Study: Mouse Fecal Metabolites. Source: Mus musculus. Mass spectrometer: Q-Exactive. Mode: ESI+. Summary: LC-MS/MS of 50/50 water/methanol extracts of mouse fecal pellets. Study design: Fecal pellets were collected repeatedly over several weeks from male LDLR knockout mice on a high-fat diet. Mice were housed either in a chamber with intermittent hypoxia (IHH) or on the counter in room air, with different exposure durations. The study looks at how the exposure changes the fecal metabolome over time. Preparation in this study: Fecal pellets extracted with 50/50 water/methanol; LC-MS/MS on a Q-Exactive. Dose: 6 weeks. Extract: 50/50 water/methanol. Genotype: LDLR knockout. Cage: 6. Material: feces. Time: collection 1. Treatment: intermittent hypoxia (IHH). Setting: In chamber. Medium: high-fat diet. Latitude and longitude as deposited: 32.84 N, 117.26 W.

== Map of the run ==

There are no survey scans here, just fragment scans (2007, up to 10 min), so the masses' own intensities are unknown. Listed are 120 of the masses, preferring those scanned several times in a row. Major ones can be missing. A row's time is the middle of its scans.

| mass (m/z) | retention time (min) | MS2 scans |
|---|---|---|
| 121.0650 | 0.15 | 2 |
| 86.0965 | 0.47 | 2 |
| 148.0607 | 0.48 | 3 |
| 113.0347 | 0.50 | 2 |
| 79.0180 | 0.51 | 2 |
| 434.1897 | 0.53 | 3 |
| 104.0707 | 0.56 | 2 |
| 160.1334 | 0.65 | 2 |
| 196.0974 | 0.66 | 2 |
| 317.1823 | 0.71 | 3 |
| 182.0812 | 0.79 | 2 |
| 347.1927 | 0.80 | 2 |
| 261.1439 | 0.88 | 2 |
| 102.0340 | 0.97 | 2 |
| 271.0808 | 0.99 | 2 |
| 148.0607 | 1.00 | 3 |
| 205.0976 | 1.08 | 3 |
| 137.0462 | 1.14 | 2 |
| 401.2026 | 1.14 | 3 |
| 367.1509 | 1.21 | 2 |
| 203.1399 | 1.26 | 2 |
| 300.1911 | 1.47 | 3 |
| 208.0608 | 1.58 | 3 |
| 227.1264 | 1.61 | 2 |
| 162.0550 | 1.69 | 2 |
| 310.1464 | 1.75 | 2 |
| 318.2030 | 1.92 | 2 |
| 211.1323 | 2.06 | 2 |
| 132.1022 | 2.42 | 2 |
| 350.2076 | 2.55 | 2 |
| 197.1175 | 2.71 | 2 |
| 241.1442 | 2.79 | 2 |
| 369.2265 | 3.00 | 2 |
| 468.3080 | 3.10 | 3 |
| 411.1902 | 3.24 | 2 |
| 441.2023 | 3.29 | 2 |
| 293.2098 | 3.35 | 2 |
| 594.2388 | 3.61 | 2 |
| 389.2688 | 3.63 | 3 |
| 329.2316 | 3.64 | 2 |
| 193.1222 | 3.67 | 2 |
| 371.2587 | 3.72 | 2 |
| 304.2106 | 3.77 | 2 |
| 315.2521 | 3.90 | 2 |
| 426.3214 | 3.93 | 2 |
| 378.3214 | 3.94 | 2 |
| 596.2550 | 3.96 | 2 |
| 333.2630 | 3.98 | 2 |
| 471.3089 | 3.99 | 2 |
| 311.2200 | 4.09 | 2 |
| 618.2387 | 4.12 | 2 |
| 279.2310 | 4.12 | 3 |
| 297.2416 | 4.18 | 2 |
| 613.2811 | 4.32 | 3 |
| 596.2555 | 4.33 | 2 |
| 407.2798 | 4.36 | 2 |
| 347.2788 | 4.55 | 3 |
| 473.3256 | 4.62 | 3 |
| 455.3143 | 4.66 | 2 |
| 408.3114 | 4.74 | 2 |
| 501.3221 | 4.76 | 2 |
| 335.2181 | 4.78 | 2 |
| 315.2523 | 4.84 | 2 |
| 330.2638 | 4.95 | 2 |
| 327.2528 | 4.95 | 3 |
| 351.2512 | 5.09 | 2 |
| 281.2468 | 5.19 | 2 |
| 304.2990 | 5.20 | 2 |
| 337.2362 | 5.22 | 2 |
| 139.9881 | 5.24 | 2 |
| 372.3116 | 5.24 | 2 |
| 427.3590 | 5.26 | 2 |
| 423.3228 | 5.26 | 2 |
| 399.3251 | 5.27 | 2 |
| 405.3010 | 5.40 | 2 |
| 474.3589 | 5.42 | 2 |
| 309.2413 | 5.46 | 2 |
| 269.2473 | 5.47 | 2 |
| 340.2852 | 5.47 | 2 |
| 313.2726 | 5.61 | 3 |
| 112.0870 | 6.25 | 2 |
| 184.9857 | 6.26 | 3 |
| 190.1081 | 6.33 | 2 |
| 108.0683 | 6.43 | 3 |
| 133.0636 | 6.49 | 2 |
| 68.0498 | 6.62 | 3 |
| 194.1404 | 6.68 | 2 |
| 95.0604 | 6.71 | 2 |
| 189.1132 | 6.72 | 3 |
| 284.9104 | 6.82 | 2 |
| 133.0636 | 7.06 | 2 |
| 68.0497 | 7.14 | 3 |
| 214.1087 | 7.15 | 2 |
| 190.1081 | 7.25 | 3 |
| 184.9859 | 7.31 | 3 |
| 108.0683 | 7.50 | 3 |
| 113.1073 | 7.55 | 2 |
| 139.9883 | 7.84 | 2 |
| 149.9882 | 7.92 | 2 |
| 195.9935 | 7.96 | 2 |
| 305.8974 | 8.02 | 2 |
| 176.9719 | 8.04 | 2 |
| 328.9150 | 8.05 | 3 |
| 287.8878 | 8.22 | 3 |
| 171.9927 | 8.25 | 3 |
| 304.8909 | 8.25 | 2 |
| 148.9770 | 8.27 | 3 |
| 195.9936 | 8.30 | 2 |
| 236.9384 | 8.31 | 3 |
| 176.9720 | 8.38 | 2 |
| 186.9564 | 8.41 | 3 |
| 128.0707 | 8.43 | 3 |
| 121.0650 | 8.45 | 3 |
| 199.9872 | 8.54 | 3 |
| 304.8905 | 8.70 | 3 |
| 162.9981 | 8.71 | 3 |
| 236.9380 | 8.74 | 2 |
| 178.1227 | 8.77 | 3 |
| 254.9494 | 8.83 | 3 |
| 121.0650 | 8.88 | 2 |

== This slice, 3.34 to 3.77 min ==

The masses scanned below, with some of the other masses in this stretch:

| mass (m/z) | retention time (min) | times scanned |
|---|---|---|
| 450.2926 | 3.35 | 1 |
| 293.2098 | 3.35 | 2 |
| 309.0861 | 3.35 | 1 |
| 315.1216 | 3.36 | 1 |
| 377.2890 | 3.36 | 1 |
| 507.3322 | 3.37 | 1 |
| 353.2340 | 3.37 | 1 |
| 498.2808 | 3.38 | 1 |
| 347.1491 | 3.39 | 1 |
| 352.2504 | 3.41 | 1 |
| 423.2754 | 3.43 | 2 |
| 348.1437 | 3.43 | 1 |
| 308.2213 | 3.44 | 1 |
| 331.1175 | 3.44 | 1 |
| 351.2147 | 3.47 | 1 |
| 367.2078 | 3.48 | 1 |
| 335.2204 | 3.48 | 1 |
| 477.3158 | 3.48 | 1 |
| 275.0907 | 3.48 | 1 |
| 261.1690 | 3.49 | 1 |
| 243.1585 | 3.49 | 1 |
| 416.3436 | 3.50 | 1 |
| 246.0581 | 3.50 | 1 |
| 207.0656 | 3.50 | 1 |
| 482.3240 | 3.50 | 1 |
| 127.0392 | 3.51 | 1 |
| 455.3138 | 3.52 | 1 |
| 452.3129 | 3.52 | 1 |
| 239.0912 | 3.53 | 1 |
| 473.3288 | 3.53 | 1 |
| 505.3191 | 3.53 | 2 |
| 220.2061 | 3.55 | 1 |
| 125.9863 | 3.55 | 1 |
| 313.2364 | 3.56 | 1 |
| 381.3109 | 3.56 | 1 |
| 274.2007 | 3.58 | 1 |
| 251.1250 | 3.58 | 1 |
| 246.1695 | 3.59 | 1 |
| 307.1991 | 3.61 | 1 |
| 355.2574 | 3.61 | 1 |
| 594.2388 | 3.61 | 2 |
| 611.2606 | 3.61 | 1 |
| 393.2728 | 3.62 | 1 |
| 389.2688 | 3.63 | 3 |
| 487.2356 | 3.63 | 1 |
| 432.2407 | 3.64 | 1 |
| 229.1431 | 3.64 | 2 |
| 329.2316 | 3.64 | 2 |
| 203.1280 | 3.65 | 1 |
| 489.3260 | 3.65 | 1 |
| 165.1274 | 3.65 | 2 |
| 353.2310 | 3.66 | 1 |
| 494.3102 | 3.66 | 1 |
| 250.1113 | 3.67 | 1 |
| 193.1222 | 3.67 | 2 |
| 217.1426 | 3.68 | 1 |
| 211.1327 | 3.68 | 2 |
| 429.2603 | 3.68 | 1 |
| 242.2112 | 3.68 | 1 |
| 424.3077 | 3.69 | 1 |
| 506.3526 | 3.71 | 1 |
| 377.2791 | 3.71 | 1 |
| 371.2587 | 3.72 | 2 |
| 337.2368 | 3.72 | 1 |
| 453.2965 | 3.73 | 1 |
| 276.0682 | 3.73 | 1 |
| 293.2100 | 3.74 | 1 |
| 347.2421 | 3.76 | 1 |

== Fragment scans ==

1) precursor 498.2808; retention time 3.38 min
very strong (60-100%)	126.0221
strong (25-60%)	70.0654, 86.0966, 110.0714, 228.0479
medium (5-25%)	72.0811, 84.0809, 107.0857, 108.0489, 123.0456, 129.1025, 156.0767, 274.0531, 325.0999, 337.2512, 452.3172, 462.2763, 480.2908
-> Small ions: 107.0857 C8H11+, 86.0966 C5H12N+, 84.0809 C5H10N+, 72.0811 C4H10N+, 70.0654 C4H8N+. Often a marker: 86.0966 (leucine or isoleucine immonium), 84.0809 (lysine or pipecolate immonium), 70.0654 (proline immonium); isomers are possible.

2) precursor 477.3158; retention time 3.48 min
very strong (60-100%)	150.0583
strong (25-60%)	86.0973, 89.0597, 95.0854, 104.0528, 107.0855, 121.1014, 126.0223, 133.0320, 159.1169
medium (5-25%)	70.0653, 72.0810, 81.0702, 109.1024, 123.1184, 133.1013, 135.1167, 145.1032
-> Small ions: 159.1169 C12H15+, 135.1167 C10H15+, 133.1013 C10H13+, 109.1024 C8H13+, 107.0855 C8H11+, 89.0597 C4H9O2+, 86.0973 C5H12N+, 81.0702 C6H9+, 72.0810 C4H10N+, 70.0653 C4H8N+. Often a marker: 89.0597 (polyethylene glycol unit), 86.0973 (leucine or isoleucine immonium), 70.0653 (proline immonium); isomers are possible.

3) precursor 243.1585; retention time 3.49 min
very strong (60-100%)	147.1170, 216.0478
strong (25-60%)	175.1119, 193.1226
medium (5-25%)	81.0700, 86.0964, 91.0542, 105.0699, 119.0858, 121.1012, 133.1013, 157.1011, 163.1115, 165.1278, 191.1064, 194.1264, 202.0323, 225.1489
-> Losses from the precursor: H2O to 225.1489. Small ions: 86.0964 C5H12N+, 81.0700 C6H9+. Often a marker: 86.0964 (leucine or isoleucine immonium); isomers are possible.

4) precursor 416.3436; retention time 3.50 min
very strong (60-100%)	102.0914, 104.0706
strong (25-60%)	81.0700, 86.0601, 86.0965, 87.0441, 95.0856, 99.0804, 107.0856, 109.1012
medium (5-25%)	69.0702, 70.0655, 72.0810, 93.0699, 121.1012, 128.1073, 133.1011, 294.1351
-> Small ions: 133.1011 C10H13+, 109.1012 C8H13+, 107.0856 C8H11+, 104.0706 C4H10NO2+, 95.0856 C7H11+, 93.0699 C7H9+, 87.0441 C4H7O2+, 86.0965 C5H12N+, 86.0601 C4H8NO+, 81.0700 C6H9+, 72.0810 C4H10N+, 70.0655 C4H8N+, 69.0702 C5H9+. Often a marker: 86.0965 (leucine or isoleucine immonium), 70.0655 (proline immonium); isomers are possible.

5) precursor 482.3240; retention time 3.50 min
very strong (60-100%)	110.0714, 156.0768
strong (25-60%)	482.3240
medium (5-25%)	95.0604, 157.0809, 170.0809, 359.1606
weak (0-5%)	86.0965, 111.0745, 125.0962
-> Tentative formulas, best first: C25H44N3O6+ 0.19. Small ions: 95.0604 C5H7N2+.

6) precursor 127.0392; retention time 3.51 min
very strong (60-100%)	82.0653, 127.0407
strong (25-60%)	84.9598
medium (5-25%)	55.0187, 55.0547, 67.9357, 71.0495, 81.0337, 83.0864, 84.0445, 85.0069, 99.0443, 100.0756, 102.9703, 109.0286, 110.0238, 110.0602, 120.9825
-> Losses from the precursor: CO to 99.0443, CH2O2 to 81.0337. Small ions: 55.0547 C4H7+, 55.0187 C3H3O+.

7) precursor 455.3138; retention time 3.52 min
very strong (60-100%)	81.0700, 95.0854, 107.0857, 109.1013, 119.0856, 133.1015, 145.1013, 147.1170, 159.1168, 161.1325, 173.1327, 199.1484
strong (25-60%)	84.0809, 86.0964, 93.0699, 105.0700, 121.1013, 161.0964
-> Tentative formulas, best first: C24H43N2O6+ 0.20. Small ions: 173.1327 C13H17+, 161.1325 C12H17+, 159.1168 C12H15+, 147.1170 C11H15+, 145.1013 C11H13+, 133.1015 C10H13+, 119.0856 C9H11+, 109.1013 C8H13+, 107.0857 C8H11+, 105.0700 C8H9+, 95.0854 C7H11+, 93.0699 C7H9+, 86.0964 C5H12N+, 84.0809 C5H10N+, 81.0700 C6H9+. Often a marker: 86.0964 (leucine or isoleucine immonium), 84.0809 (lysine or pipecolate immonium); isomers are possible.

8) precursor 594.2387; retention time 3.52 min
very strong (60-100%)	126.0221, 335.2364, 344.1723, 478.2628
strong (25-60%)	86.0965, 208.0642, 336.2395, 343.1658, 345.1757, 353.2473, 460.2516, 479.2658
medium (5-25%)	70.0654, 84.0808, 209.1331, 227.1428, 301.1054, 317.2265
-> Ion C26H44NO10S2+, likely [M+H]+ of C26H43NO10S2; structure open. Confidence 0.71.
Assigned peaks: 70.0654: C4H8N+ | 84.0808: C5H10N+ | 86.0965: C5H12N+ | 126.0221: C2H8NO3S+ | 208.0642: C7H14NO4S+ | 209.1331: C16H17+ | 227.1428: C16H19O+ | 317.2265: C24H29+ | 335.2364: C24H31O+ | 353.2473: C24H33O2+

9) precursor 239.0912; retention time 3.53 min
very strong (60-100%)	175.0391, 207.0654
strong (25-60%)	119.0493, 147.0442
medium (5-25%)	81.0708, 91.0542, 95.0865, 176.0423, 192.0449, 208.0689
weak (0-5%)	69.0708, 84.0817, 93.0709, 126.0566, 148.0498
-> Likely Methyl sinapate, COC(=O)C=Cc1cc(OC)c(O)c(OC)c1 (C12H14O5, [M+H]+). Confidence 0.74. Class: Cinnamic acids and derivatives.
Possible structures for C12H14O5 [M+H]+ (probability): Methyl sinapate, COC(=O)C=Cc1cc(OC)c(O)c(OC)c1 74% | methyl 5-hydroxy-4-methoxy-2-(1-methoxyethenyl)benzoate, C=C(OC)c1cc(OC)c(O)cc1C(=O)OC 7% | not listed 19%
Assigned peaks: 69.0708: C5H9+ | 81.0708: C6H9+ | 91.0542: C7H7+ benzyl/tropylium | 93.0709: C7H9+ | 95.0865: C7H11+ | 119.0493: C8H7O+ | 147.0442: C9H7O2+ coumaroyl acylium | 175.0391: C10H7O3+ | 207.0654: C11H11O4+

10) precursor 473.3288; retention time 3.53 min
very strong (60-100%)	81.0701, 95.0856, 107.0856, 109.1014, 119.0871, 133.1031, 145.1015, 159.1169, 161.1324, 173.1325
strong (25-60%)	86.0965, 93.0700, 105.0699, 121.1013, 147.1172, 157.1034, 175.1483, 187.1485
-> Small ions: 159.1169 C12H15+, 147.1172 C11H15+, 145.1015 C11H13+, 109.1014 C8H13+, 107.0856 C8H11+, 105.0699 C8H9+, 95.0856 C7H11+, 93.0700 C7H9+, 86.0965 C5H12N+, 81.0701 C6H9+. Often a marker: 86.0965 (leucine or isoleucine immonium); isomers are possible.

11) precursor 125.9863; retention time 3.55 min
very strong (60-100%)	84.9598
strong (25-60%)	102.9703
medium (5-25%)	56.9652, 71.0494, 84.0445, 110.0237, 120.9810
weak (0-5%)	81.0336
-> Probably not a sample metabolite as such: calcium adduct ion, CaC3H4NO2+. Confidence 0.65.

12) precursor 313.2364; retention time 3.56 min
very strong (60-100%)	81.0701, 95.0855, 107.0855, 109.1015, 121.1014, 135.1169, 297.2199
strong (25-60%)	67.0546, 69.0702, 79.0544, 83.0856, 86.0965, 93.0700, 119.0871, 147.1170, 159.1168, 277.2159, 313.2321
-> Losses from the precursor: 2 H2O to 277.2159. Small ions: 135.1169 C10H15+, 109.1015 C8H13+, 107.0855 C8H11+, 95.0855 C7H11+, 93.0700 C7H9+, 86.0965 C5H12N+, 83.0856 C6H11+, 81.0701 C6H9+, 79.0544 C6H7+, 69.0702 C5H9+, 67.0546 C5H7+. Often a marker: 86.0965 (leucine or isoleucine immonium); isomers are possible.

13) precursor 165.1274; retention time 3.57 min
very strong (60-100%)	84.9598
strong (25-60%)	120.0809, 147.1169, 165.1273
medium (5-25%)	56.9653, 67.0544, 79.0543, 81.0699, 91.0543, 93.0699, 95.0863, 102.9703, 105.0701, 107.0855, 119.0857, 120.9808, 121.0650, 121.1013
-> Losses from the precursor: H2O to 147.1169, C2H6O to 119.0857. Small ions: 147.1169 C11H15+, 120.0809 C8H10N+, 119.0857 C9H11+, 107.0855 C8H11+, 105.0701 C8H9+, 95.0863 C7H11+, 93.0699 C7H9+, 91.0543 C7H7+, 81.0699 C6H9+, 79.0543 C6H7+, 67.0544 C5H7+. Often a marker: 120.0809 (phenylalanine immonium); isomers are possible.

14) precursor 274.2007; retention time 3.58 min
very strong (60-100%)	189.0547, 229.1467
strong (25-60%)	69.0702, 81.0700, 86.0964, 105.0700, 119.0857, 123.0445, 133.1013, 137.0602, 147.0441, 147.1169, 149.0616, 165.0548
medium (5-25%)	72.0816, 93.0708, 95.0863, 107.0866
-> Tentative composition C14H28NO4+. This scan alone may not settle the call. Confidence 0.76.
Assigned peaks: 69.0702: C5H9+ | 81.0700: C6H9+ | 93.0708: C7H9+ | 95.0863: C7H11+ | 105.0700: C8H9+ | 107.0866: C8H11+ | 119.0857: C9H11+ | 123.0445: C7H7O2+ | 133.1013: C10H13+ | 137.0602: C8H9O2+ | 147.1169: C11H15+

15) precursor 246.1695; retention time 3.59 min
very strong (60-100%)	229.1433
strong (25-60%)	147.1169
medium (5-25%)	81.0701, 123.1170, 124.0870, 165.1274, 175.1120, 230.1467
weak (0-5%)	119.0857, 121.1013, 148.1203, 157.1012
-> Likely the lipid FA 12:2;O2 (C12H20O4, [M+NH4]+). Confidence 0.70.
Assigned peaks: 81.0701: C6H9+ | 119.0857: C9H11+ | 123.1170: C9H15+ | 147.1169: C11H15+ | 157.1012: C12H13+ | 165.1274: C11H17O+ | 175.1120: C12H15O+ | 229.1433: C12H21O4+

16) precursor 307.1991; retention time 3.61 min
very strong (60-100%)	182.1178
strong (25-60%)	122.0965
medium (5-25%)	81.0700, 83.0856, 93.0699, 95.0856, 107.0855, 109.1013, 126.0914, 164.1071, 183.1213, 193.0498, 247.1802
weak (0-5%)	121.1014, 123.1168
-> Tentative composition C17H27N2O3+. This scan alone may not settle the call. Confidence 0.71.
Assigned peaks: 81.0700: C6H9+ | 83.0856: C6H11+ | 93.0699: C7H9+ | 95.0856: C7H11+ | 107.0855: C8H11+ | 109.1013: C8H13+ | 122.0965: C8H12N+ | 123.1168: C9H15+ | 126.0914: C7H12NO+ | 164.1071: C10H14NO+ | 182.1178: C10H16NO2+ | 247.1802: C15H23N2O+

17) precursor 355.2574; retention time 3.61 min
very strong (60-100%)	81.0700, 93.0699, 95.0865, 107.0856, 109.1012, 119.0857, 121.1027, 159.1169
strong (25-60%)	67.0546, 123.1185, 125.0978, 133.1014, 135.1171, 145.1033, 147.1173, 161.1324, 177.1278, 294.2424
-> Tentative formulas, best first: C19H35N2O4+ 0.16. Small ions: 147.1173 C11H15+, 135.1171 C10H15+, 133.1014 C10H13+, 119.0857 C9H11+, 109.1012 C8H13+, 107.0856 C8H11+, 95.0865 C7H11+, 93.0699 C7H9+, 81.0700 C6H9+, 67.0546 C5H7+.

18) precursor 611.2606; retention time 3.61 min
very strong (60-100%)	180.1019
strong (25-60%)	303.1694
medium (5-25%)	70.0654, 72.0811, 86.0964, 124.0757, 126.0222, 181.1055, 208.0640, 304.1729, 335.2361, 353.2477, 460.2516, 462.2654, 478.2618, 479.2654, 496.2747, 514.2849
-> Comes out with scan 8, and together they fit one molecule, C26H43NO10S2, as [M+H]+ there and [M+NH4]+ here. That would make the ion C26H47N2O10S2+.
Possible structures for C26H43NO10S2 [M+NH4]+ (probability): Taurocholenate sulfate, CC(C=CC(=O)NCCS(=O)(=O)O)C1CCC2C3C(O)CC4CC(OS(=O)(=O)O)CCC4(C)C3CC(O)C12C 8% | CC(CCC(=O)NCCS(=O)(=O)O)C1CCC2C3C(OS(=O)(=O)O)CC4CC(=O)CCC4(C)C3CC(O)C12C (in silico) 6% | CC(CCC(=O)NCCS(=O)(=O)O)C1CCC2C3C(O)CC4CC(=O)CCC4(C)C3CC(OS(=O)(=O)O)C12C (in silico) 4% | not listed 82%
Assigned peaks: 70.0654: C4H8N+ | 72.0811: C4H10N+ | 86.0964: C5H12N+ | 124.0757: C7H10NO+ | 126.0222: C2H8NO3S+ | 180.1019: C10H14NO2+ | 208.0640: C7H14NO4S+ | 303.1694: C17H23N2O3+ | 496.2747: C23H46NO6S2+ | 514.2849: C26H44NO7S+

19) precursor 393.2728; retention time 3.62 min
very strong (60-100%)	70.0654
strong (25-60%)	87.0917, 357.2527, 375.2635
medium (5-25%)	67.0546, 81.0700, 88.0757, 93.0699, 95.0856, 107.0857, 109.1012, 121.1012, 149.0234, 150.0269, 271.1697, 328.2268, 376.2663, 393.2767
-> Ion C22H37N2O4+, likely [M+H]+ of C22H36N2O4; structure open. Confidence 0.82.
Assigned peaks: 67.0546: C5H7+ | 70.0654: C4H8N+ | 81.0700: C6H9+ | 87.0917: C4H11N2+ | 88.0757: C4H10NO+ | 93.0699: C7H9+ | 95.0856: C7H11+ | 107.0857: C8H11+ | 109.1012: C8H13+ | 149.0234: C8H5O3+ | 328.2268: C21H30NO2+ | 357.2527: C22H33N2O2+ | 375.2635: C22H35N2O3+ | 393.2767: C22H37N2O4+ (precursor)

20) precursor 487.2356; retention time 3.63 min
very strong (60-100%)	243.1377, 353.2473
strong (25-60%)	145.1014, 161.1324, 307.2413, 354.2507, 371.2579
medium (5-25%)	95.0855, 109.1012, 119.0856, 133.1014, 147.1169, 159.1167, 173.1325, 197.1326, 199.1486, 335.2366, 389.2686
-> Ion C24H39O8S+, likely [M+H]+ of C24H38O8S; structure open. Confidence 0.93. Class: Steroids and steroid derivatives.
Assigned peaks: 95.0855: C7H11+ | 109.1012: C8H13+ | 119.0856: C9H11+ | 133.1014: C10H13+ | 145.1014: C11H13+ | 147.1169: C11H15+ | 159.1167: C12H15+ | 161.1324: C12H17+ | 173.1325: C13H17+ | 197.1326: C15H17+ | 199.1486: C15H19+ | 243.1377: C16H19O2+ | 307.2413: C23H31+ | 389.2686: C24H37O4+

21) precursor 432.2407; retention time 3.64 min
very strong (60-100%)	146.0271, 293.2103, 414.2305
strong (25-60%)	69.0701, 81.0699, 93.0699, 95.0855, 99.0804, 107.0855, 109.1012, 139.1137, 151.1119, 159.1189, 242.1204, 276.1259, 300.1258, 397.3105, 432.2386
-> Tentative composition C21H38NO6S+. This scan alone may not settle the call. Confidence 0.79.
Assigned peaks: 69.0701: C5H9+ | 81.0699: C6H9+ | 93.0699: C7H9+ | 95.0855: C7H11+ | 99.0804: C6H11O+ | 107.0855: C8H11+ | 109.1012: C8H13+ | 146.0271: C5H8NO2S+ | 151.1119: C10H15O+ | 159.1189: C9H19S+ | 242.1204: C12H20NO2S+ | 276.1259: C12H22NO4S+ | 293.2103: C18H29O3+ | 300.1258: C14H22NO4S+ | 414.2305: C21H36NO5S+ | 432.2386: C21H38NO6S+ (precursor)

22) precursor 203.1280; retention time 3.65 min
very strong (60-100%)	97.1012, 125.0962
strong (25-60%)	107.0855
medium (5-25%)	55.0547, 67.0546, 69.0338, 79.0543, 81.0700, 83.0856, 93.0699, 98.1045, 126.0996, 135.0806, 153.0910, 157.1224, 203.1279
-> Tentatively COC(=O)CCCCCCCC(=O)O (C10H18O4, [M+H]+). Confidence 0.66.
Possible structures for C10H18O4 [M+H]+ (probability): COC(=O)CCCCCCCC(=O)O 66% | Sebacic acid, O=C(O)CCCCCCCCC(=O)O 9% | not listed 25%
Assigned peaks: 55.0547: C4H7+ | 67.0546: C5H7+ | 69.0338: C4H5O+ | 79.0543: C6H7+ | 81.0700: C6H9+ | 83.0856: C6H11+ | 93.0699: C7H9+ | 97.1012: C7H13+ | 107.0855: C8H11+ | 125.0962: C8H13O+ | 135.0806: C9H11O+ | 153.0910: C9H13O2+ | 157.1224: C9H17O2+ | 203.1279: C10H19O4+ (precursor)

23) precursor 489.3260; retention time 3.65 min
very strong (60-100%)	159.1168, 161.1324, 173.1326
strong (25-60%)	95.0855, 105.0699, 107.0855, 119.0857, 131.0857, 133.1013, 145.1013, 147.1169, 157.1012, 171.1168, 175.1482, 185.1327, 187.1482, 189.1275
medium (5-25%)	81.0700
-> Ion C29H45O6+, likely [M+H]+ of C29H44O6; structure open. Confidence 0.82. Class: Prenol lipids.
Possible structures for C29H44O6 [M+H]+ (probability): CC1(C)CCC2(C(=O)O)CCC3=C(CCC4C3(C)CCC3C4(C)CC(O)C(O)C3(C)C(=O)O)C2C1 29% | not listed 71%
Assigned peaks: 81.0700: C6H9+ | 95.0855: C7H11+ | 105.0699: C8H9+ | 107.0855: C8H11+ | 119.0857: C9H11+ | 131.0857: C10H11+ | 133.1013: C10H13+ | 145.1013: C11H13+ | 147.1169: C11H15+ | 157.1012: C12H13+ | 159.1168: C12H15+ | 161.1324: C12H17+ | 171.1168: C13H15+ | 173.1326: C13H17+ | 175.1482: C13H19+ | 185.1327: C14H17+ | 187.1482: C14H19+ | 189.1275: C13H17O+

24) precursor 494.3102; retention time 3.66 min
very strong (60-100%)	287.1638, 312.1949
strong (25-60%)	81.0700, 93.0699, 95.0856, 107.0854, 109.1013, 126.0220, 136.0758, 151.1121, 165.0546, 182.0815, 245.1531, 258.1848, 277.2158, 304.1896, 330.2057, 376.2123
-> Tentative composition C27H44NO7+. Confidence 0.73.
Assigned peaks: 81.0700: C6H9+ | 93.0699: C7H9+ | 95.0856: C7H11+ | 107.0854: C8H11+ | 109.1013: C8H13+ | 136.0758: C8H10NO+ | 151.1121: C10H15O+ | 165.0546: C9H9O3+ | 182.0815: C9H12NO3+ | 245.1531: C16H21O2+ | 258.1848: C17H24NO+ | 277.2158: C18H29O2+ | 287.1638: C18H23O3+ | 304.1896: C18H26NO3+ | 330.2057: C20H28NO3+ | 376.2123: C21H30NO5+

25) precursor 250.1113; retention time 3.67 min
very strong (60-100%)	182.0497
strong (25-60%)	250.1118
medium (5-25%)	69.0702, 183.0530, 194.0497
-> Tentatively N-(3-methylbut-2-enyl)-2-methylsulfanyl-7H-purin-6-amine, CSc1nc(NCC=C(C)C)c2[nH]cnc2n1 (C11H15N5S, [M+H]+). Confidence 0.68. Class: Imidazopyrimidines.
Possible structures for C11H15N5S [M+H]+ (probability): N-(3-methylbut-2-enyl)-2-methylsulfanyl-7H-purin-6-amine, CSc1nc(NCC=C(C)C)c2[nH]cnc2n1 68% | not listed 32%
Assigned peaks: 69.0702: C5H9+ | 182.0497: C6H8N5S+ | 194.0497: C7H8N5S+ | 250.1118: C11H16N5S+ (precursor)

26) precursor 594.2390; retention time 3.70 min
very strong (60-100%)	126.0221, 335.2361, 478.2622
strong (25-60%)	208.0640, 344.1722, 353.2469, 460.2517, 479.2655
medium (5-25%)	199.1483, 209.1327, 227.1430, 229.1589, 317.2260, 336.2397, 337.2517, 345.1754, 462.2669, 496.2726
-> Ion C26H44NO10S2+, likely [M+H]+ of C26H43NO10S2; structure open. Confidence 0.88. Class: Steroids and steroid derivatives.
Possible structures for C26H43NO10S2 [M+H]+ (probability): CC(CCC(=O)NCCS(=O)(=O)O)C1CCC2C3C(OS(=O)(=O)O)CC4CC(=O)CCC4(C)C3CC(O)C12C (in silico) 8% | CC(CCC(=O)NCCS(=O)(=O)O)C1CCC2C3C(O)C=C4CC(OS(=O)(=O)O)CCC4(C)C3CC(O)C12C 7% | CC(CCC(=O)NCCS(=O)(=O)O)C1CCC2C3C(O)CC4CC(=O)CCC4(C)C3CC(OS(=O)(=O)O)C12C (in silico) 6% | not listed 79%
Assigned peaks: 126.0221: C2H8NO3S+ | 199.1483: C15H19+ | 208.0640: C7H14NO4S+ | 209.1327: C16H17+ | 227.1430: C16H19O+ | 229.1589: C16H21O+ | 317.2260: C24H29+ | 335.2361: C24H31O+ | 337.2517: C24H33O+ | 353.2469: C24H33O2+ | 496.2726: C26H42NO6S+

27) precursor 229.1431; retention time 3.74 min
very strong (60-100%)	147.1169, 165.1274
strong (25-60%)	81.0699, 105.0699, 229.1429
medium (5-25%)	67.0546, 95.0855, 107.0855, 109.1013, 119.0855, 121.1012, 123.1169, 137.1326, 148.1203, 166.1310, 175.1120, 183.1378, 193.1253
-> Appears at about the same time as scan 15, and together they fit one molecule, C12H20O4, as [M+NH4]+ there and [M+H]+ here. Tentatively the lipid FA 12:2;O2 (C12H20O4, [M+H]+). Confidence 0.53.
Assigned peaks: 67.0546: C5H7+ | 81.0699: C6H9+ | 95.0855: C7H11+ | 105.0699: C8H9+ | 107.0855: C8H11+ | 109.1013: C8H13+ | 119.0855: C9H11+ | 123.1169: C9H15+ | 137.1326: C10H17+ | 147.1169: C11H15+ | 165.1274: C11H17O+ | 175.1120: C12H15O+ | 183.1378: C11H19O2+ | 229.1429: C12H21O4+ (precursor)

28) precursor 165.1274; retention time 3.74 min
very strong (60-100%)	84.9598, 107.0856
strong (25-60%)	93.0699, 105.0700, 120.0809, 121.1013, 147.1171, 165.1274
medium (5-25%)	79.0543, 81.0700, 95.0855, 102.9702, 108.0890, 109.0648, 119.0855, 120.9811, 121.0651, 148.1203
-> Losses from the precursor: H2O to 147.1171, C2H6O to 119.0855. Small ions: 147.1171 C11H15+, 120.0809 C8H10N+, 119.0855 C9H11+, 107.0856 C8H11+, 105.0700 C8H9+, 95.0855 C7H11+, 93.0699 C7H9+, 81.0700 C6H9+, 79.0543 C6H7+. Often a marker: 120.0809 (phenylalanine immonium); isomers are possible.

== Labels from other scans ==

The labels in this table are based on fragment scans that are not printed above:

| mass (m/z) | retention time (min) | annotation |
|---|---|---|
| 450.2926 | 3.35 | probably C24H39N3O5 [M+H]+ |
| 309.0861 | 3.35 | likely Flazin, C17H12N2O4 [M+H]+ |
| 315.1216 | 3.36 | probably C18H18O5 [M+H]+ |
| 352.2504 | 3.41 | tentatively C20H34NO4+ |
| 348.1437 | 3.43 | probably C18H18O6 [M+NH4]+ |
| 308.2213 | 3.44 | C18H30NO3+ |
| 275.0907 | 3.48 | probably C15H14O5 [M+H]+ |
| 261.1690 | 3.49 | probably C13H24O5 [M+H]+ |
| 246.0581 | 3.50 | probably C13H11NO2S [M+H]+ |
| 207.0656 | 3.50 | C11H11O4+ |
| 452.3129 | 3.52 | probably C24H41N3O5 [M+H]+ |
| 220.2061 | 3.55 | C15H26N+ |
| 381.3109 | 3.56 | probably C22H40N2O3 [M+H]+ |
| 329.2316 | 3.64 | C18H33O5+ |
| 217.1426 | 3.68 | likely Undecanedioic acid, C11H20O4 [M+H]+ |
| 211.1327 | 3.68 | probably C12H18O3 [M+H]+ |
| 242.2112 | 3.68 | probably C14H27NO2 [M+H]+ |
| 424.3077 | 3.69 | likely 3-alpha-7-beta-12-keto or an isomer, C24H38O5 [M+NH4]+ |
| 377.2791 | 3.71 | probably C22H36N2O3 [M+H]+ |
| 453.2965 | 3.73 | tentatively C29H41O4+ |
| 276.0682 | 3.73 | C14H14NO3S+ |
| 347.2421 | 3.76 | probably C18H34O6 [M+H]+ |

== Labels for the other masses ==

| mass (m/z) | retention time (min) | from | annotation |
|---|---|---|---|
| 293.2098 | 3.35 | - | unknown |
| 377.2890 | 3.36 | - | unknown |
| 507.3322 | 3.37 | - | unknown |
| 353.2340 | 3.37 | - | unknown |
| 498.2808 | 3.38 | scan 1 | unknown |
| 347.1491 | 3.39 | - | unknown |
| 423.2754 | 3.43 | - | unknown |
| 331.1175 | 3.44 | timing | probably [M+H]+ of the molecule that gives 348.1437 (C18H18O6) |
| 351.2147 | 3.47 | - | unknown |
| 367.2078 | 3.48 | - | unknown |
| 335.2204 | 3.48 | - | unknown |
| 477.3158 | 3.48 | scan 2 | unknown |
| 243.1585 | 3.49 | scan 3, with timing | probably [M+H-H2O]+ of the molecule that gives 261.1690 (C13H24O5) |
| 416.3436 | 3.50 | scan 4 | unknown |
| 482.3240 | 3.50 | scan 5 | unknown |
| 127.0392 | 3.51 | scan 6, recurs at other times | unknown (perhaps background, or a peak's tail) |
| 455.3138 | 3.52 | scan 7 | unknown |
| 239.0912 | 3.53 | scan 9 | likely Methyl sinapate, C12H14O5 [M+H]+ |
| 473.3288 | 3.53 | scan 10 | unknown |
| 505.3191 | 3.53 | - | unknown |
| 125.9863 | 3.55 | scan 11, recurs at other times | probably a calcium adduct ion (perhaps background, or a peak's tail) |
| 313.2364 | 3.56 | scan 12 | unknown |
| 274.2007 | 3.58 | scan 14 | tentatively C14H28NO4+ |
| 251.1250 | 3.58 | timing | probably [M+Na]+ of the molecule that gives 246.1695 (likely FA 12:2;O2) |
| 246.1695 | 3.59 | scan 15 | likely FA 12:2;O2, C12H20O4 [M+NH4]+ |
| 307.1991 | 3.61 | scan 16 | tentatively C17H27N2O3+ |
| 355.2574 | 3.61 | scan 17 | unknown |
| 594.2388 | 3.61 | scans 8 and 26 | probably C26H43NO10S2 [M+H]+ |
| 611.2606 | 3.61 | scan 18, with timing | probably [M+NH4]+ of the molecule that gives 594.2388 (C26H43NO10S2) |
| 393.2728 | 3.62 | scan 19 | probably C22H36N2O4 [M+H]+ |
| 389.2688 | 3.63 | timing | probably [M+H-H2O]+ of the molecule that gives 424.3077 (likely 3-alpha-7-beta-12-keto or an isomer) |
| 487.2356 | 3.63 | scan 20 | probably C24H38O8S [M+H]+ |
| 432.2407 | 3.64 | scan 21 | tentatively C21H38NO6S+ |
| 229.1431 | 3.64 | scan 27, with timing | probably [M+H]+ of the molecule that gives 246.1695 (likely FA 12:2;O2) |
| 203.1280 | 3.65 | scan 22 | tentatively COC(=O)CCCCCCCC(=O)O, C10H18O4 [M+H]+ |
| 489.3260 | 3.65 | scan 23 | probably C29H44O6 [M+H]+ |
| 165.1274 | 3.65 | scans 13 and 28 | unknown |
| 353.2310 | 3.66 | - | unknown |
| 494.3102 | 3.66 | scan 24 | tentatively C27H44NO7+ |
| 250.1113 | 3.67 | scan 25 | tentatively N-(3-methylbut-2-enyl)-2-methylsulfanyl-7H-purin-6-amine, C11H15N5S [M+H]+ |
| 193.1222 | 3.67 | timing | probably [M+H-2H2O]+ of the molecule that gives 246.1695 (likely FA 12:2;O2) |
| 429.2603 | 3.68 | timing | probably [M+Na]+ of the molecule that gives 424.3077 (likely 3-alpha-7-beta-12-keto or an isomer) |
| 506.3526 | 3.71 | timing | probably [M+NH4]+ of the molecule that gives 489.3260 (C29H44O6) |
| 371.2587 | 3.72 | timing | probably [M+H-2H2O]+ of the molecule that gives 424.3077 (likely 3-alpha-7-beta-12-keto or an isomer) |
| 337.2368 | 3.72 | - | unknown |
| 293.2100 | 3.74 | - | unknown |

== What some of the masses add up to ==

- At 3.43 min, 2 masses probably come from one molecule, C18H18O6: 348.1437 [M+NH4]+ and 331.1175 [M+H]+.
- At 3.49 min, 2 masses probably come from one molecule, C13H24O5: 261.1690 [M+H]+ and 243.1585 [M+H-H2O]+.
- At 3.59 min, 4 masses probably come from one molecule, likely FA 12:2;O2 (C12H20O4): 246.1695 [M+NH4]+, 229.1431 [M+H]+, 251.1250 [M+Na]+ and 193.1222 [M+H-2H2O]+.
- At 3.61 min, 2 masses probably come from one molecule, C26H43NO10S2: 594.2388 [M+H]+ and 611.2606 [M+NH4]+.
- At 3.65 min, 2 masses probably come from one molecule, C29H44O6: 489.3260 [M+H]+ and 506.3526 [M+NH4]+.
- At 3.69 min, 4 masses probably come from one molecule, likely 3-alpha-7-beta-12-keto or an isomer (C24H38O5): 424.3077 [M+NH4]+, 429.2603 [M+Na]+, 389.2688 [M+H-H2O]+ and 371.2587 [M+H-2H2O]+.